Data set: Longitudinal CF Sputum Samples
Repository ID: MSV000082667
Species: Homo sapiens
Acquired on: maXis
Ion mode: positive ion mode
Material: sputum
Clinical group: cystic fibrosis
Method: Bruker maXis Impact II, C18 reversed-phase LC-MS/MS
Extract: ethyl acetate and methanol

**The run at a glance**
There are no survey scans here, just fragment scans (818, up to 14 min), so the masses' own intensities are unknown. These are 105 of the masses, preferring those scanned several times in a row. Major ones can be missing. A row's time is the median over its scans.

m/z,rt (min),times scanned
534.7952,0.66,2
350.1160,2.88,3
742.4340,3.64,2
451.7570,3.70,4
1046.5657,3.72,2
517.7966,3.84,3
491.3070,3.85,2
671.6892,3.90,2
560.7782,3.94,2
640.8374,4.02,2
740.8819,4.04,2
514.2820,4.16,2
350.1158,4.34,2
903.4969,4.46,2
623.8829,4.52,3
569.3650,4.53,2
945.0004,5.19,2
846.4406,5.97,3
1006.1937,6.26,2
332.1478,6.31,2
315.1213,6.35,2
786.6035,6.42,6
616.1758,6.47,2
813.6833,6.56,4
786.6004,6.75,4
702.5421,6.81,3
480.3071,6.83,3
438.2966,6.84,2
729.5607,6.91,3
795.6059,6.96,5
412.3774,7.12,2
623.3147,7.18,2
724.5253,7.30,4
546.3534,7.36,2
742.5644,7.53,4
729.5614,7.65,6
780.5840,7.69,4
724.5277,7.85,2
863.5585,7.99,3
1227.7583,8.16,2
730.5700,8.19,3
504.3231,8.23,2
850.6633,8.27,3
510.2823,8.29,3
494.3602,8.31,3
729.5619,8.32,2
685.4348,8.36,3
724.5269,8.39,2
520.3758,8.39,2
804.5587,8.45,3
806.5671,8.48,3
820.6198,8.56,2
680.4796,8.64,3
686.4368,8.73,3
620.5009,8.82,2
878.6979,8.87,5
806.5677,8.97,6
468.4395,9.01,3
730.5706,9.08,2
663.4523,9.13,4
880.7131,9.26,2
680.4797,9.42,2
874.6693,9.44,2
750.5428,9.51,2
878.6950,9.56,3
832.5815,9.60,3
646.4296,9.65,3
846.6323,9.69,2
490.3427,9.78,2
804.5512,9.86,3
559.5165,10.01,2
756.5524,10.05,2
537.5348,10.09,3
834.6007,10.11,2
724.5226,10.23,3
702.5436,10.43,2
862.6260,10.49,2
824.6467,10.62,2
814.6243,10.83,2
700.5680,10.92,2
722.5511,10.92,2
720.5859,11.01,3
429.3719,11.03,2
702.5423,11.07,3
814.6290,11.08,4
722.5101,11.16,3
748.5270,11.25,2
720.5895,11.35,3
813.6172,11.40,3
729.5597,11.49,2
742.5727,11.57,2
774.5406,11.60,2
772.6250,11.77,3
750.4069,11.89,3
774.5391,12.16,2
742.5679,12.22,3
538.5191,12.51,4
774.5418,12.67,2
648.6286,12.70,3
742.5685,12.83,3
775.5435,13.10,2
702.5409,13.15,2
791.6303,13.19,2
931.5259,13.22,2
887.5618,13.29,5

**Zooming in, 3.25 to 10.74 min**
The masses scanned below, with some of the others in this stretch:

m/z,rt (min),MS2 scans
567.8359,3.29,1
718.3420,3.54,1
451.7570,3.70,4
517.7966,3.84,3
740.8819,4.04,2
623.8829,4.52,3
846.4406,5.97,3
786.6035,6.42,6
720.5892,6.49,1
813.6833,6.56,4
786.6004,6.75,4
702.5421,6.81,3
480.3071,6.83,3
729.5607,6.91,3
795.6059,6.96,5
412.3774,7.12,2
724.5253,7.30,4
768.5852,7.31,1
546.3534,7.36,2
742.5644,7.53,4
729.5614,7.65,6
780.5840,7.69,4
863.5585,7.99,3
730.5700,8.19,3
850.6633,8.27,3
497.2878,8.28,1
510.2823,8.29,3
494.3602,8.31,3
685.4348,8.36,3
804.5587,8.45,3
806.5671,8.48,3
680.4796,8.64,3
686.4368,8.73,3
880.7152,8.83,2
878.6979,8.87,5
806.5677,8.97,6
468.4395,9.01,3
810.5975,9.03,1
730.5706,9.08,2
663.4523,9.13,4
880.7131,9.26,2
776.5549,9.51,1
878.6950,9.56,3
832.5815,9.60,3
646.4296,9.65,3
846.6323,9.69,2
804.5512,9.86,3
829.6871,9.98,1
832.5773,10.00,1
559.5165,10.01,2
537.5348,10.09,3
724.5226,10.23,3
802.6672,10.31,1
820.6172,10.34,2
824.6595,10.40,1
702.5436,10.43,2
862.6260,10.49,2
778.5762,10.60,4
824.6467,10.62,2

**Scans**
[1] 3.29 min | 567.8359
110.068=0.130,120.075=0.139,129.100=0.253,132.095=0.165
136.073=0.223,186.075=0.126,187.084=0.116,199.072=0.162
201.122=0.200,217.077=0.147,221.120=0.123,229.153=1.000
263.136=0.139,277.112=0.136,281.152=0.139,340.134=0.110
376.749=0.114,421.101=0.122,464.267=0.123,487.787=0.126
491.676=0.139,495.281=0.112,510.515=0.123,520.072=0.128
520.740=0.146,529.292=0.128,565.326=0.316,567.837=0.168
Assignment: No annotation.

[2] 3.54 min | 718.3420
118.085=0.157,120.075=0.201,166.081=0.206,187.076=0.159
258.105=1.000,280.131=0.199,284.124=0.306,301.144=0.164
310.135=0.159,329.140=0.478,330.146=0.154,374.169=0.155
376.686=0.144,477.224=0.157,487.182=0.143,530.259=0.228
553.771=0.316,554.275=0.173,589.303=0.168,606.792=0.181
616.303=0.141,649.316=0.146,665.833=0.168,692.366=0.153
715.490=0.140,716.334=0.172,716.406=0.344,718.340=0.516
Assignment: Precursor loses C5H7NO3 to 589.303. Low-mass fragments fit 118.085 C5H12NO2+.

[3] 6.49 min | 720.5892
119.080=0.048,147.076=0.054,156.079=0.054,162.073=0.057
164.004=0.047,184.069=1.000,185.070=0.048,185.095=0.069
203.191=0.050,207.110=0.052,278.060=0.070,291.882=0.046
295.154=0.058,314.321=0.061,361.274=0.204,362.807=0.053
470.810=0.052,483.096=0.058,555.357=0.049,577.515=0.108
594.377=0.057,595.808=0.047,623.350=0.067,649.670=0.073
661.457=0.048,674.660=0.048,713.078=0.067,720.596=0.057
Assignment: Tentative composition C40H83NO7P+. Some main peaks are unassigned, so the spectrum may be mixed.

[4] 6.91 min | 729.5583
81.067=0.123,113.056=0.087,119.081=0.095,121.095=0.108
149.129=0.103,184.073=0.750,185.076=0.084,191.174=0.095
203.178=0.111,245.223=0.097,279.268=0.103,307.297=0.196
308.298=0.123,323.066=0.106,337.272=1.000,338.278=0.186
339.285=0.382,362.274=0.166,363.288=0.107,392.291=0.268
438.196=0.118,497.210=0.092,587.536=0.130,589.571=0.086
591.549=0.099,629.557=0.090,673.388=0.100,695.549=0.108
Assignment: Tentative composition C41H79NO7P+. The selected precursor is its M+1 isotope peak.

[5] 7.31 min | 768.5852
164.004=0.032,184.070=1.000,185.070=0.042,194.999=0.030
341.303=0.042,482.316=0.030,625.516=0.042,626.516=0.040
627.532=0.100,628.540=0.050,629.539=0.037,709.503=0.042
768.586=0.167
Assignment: Tentative composition C44H83NO7P+.

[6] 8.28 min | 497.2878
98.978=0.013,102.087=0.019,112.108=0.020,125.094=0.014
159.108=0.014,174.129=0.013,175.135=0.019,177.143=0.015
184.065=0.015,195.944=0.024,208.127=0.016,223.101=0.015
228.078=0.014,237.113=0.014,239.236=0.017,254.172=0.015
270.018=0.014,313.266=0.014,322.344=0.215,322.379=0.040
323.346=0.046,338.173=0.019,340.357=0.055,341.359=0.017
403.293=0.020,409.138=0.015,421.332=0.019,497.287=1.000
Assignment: The ion is C28H42NaO6+. This ion alone may not settle the call.

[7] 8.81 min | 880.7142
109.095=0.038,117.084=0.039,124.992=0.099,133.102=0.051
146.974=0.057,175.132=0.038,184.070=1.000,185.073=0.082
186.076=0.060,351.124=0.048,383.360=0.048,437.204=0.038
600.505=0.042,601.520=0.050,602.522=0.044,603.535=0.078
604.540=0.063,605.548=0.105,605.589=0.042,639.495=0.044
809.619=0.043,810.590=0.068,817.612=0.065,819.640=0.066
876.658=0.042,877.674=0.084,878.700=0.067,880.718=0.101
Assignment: Tentative composition C52H99NO7P+.

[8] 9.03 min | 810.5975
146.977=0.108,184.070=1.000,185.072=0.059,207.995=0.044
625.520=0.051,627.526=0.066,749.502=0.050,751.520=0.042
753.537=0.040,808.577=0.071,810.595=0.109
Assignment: The ion is C46H85NO8P+.

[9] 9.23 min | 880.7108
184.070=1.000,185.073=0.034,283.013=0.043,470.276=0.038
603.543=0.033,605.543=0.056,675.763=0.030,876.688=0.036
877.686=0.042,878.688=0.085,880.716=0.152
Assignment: Tentative composition C52H99NO7P+.

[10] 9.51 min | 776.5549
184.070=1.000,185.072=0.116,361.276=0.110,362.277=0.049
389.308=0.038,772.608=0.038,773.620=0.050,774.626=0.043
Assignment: Tentative composition C45H79NO7P+.

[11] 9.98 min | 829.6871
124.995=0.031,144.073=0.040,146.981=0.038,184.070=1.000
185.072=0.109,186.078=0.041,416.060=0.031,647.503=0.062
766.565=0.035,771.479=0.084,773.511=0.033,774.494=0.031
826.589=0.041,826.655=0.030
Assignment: Tentative composition C48H95NO7P+. The selected precursor is its M+1 isotope peak.

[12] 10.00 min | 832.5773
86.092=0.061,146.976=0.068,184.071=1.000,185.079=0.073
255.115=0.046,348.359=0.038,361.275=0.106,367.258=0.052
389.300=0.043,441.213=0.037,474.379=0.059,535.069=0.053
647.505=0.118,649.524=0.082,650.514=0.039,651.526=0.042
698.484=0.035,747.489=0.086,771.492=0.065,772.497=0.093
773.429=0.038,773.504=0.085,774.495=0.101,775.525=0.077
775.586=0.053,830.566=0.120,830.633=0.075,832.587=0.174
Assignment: Likely formula C48H82NO8P ([M+H]+, ion C48H83NO8P+). Class: Glycerophospholipids. A better scan would help confirm this.
Peak assignments:
  832.587: precursor
  775.525: C45H76O8P+
  773.504: C45H74O8P+
  747.489: C43H72O8P+
  367.258: C18H40O5P+
  185.079: C9H13O4+

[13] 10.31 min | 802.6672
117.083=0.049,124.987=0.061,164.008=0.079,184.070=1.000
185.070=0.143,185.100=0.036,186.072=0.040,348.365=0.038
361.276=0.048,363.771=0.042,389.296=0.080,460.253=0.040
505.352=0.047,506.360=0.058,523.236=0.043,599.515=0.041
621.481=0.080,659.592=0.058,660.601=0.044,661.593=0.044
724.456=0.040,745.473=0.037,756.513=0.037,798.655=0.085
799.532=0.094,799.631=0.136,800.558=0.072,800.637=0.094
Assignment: Tentative composition C46H93NO7P+.

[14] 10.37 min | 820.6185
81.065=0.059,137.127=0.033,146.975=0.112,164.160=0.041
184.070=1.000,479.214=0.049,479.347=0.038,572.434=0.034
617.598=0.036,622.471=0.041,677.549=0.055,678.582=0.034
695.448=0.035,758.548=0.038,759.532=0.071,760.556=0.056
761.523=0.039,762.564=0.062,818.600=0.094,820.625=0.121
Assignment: The ion is C48H87NO7P+. A better scan would help confirm this.

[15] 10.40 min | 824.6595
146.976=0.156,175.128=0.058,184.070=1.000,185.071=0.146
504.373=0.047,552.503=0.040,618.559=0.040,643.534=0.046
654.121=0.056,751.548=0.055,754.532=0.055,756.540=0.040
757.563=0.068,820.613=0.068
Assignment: Tentative composition C48H91NO7P+. A better scan would help confirm this.

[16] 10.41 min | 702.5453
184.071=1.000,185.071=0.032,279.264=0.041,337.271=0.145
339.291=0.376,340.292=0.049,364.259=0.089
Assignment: The ion is C39H77NO7P+. A better scan would help confirm this.

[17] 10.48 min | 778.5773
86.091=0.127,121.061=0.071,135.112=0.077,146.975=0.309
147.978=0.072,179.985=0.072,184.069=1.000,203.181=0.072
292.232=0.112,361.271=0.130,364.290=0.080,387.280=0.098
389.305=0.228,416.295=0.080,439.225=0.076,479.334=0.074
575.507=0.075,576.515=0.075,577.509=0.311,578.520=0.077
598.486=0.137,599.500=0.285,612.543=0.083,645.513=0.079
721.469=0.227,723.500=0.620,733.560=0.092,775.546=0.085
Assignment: Tentative composition C45H81NO7P+. A better scan would help confirm this. Some main peaks are unassigned, so the spectrum may be mixed.

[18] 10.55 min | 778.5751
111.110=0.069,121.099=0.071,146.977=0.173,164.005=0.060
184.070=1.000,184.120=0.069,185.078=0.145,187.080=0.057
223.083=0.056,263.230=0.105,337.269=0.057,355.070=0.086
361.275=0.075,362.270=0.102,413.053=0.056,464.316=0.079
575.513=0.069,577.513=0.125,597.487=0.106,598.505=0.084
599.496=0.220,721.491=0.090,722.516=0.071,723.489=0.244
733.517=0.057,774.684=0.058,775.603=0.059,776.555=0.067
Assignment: Tentative composition C45H81NO7P+.

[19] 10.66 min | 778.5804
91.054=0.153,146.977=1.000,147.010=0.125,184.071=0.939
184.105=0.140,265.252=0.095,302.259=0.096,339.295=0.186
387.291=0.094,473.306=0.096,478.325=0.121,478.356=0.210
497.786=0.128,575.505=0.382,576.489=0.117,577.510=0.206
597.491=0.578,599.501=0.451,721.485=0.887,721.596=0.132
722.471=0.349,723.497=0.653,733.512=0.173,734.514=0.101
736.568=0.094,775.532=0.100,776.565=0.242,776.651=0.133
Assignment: Tentative composition C45H81NO7P+. A better scan would help confirm this.

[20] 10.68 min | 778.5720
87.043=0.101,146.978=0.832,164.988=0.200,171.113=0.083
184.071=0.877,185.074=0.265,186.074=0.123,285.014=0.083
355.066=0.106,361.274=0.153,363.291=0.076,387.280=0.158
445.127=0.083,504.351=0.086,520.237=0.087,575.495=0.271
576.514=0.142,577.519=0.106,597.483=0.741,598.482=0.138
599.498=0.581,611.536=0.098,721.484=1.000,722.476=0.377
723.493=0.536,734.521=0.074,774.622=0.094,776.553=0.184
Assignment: Tentative composition C45H81NO7P+. Class: Glycerophospholipids. A better scan would help confirm this.
Peak assignments:
  577.519: C37H69O4+
  361.274: C23H37O3+
  285.014: C11H10O7P+
  87.043: C4H7O2+

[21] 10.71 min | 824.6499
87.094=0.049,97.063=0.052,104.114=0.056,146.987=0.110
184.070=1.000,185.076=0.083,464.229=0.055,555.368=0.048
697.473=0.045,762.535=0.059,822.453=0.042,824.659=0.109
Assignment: Tentative composition C48H91NO7P+. A better scan would help confirm this.

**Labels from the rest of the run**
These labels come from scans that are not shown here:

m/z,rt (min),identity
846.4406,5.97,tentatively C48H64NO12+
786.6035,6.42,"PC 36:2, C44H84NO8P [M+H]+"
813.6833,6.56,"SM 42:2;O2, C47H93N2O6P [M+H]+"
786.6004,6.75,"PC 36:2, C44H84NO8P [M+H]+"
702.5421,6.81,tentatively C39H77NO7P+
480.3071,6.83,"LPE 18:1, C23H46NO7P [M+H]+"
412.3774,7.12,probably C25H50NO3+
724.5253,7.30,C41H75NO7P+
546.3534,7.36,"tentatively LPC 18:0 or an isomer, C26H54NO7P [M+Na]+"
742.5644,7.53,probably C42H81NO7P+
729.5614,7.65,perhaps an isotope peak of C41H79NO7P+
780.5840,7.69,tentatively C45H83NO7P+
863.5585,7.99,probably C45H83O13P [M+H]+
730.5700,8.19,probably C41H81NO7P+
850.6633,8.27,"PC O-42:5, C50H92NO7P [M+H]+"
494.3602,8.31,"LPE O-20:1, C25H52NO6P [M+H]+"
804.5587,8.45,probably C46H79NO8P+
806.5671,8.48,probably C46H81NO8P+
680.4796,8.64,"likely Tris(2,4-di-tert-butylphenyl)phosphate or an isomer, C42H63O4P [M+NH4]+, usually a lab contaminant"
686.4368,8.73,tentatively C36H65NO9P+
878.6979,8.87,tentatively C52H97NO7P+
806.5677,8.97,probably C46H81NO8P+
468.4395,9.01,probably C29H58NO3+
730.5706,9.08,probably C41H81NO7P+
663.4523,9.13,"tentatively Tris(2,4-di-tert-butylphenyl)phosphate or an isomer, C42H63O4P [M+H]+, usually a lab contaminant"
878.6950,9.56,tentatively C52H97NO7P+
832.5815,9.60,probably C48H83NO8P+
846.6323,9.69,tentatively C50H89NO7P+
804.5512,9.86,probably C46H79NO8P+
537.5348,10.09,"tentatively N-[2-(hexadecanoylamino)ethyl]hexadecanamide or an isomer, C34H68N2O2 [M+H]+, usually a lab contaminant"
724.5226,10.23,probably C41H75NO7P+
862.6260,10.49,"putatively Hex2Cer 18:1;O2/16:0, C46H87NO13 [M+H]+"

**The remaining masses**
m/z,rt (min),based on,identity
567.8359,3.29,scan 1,unknown
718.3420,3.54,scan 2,unknown
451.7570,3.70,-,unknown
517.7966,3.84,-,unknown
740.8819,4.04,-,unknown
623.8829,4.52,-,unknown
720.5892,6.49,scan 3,tentatively C40H83NO7P+ (the spectrum may be mixed)
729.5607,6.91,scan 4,perhaps an isotope peak of C41H79NO7P+
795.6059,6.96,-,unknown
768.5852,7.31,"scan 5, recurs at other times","tentatively C44H83NO7P+ (perhaps background, or a peak's tail)"
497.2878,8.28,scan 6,probably C28H42NaO6+
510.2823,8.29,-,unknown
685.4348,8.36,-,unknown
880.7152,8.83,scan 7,tentatively C52H99NO7P+
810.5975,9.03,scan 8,probably C46H85NO8P+
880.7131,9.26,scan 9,tentatively C52H99NO7P+
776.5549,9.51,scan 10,tentatively C45H79NO7P+
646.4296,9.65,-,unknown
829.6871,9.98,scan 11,perhaps an isotope peak of C48H95NO7P+
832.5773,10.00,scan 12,probably C48H82NO8P [M+H]+
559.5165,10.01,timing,"probably [M+Na]+ of the molecule that gives 537.5348 (tentatively N-[2-(hexadecanoylamino)ethyl]hexadecanamide or an isomer), usually a lab contaminant"
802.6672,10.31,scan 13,tentatively C46H93NO7P+
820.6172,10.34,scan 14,probably C48H87NO7P+
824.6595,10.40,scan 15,tentatively C48H91NO7P+
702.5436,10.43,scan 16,probably C39H77NO7P+
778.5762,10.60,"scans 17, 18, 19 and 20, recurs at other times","tentatively C45H81NO7P+ (the spectrum may be mixed) (perhaps background, or a peak's tail)"
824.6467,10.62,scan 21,tentatively C48H91NO7P+

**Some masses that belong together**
- At 10.09 min, 2 masses probably come from one molecule, tentatively N-[2-(hexadecanoylamino)ethyl]hexadecanamide or an isomer (C34H68N2O2), usually a lab contaminant: 537.5348 [M+H]+ and 559.5165 [M+Na]+.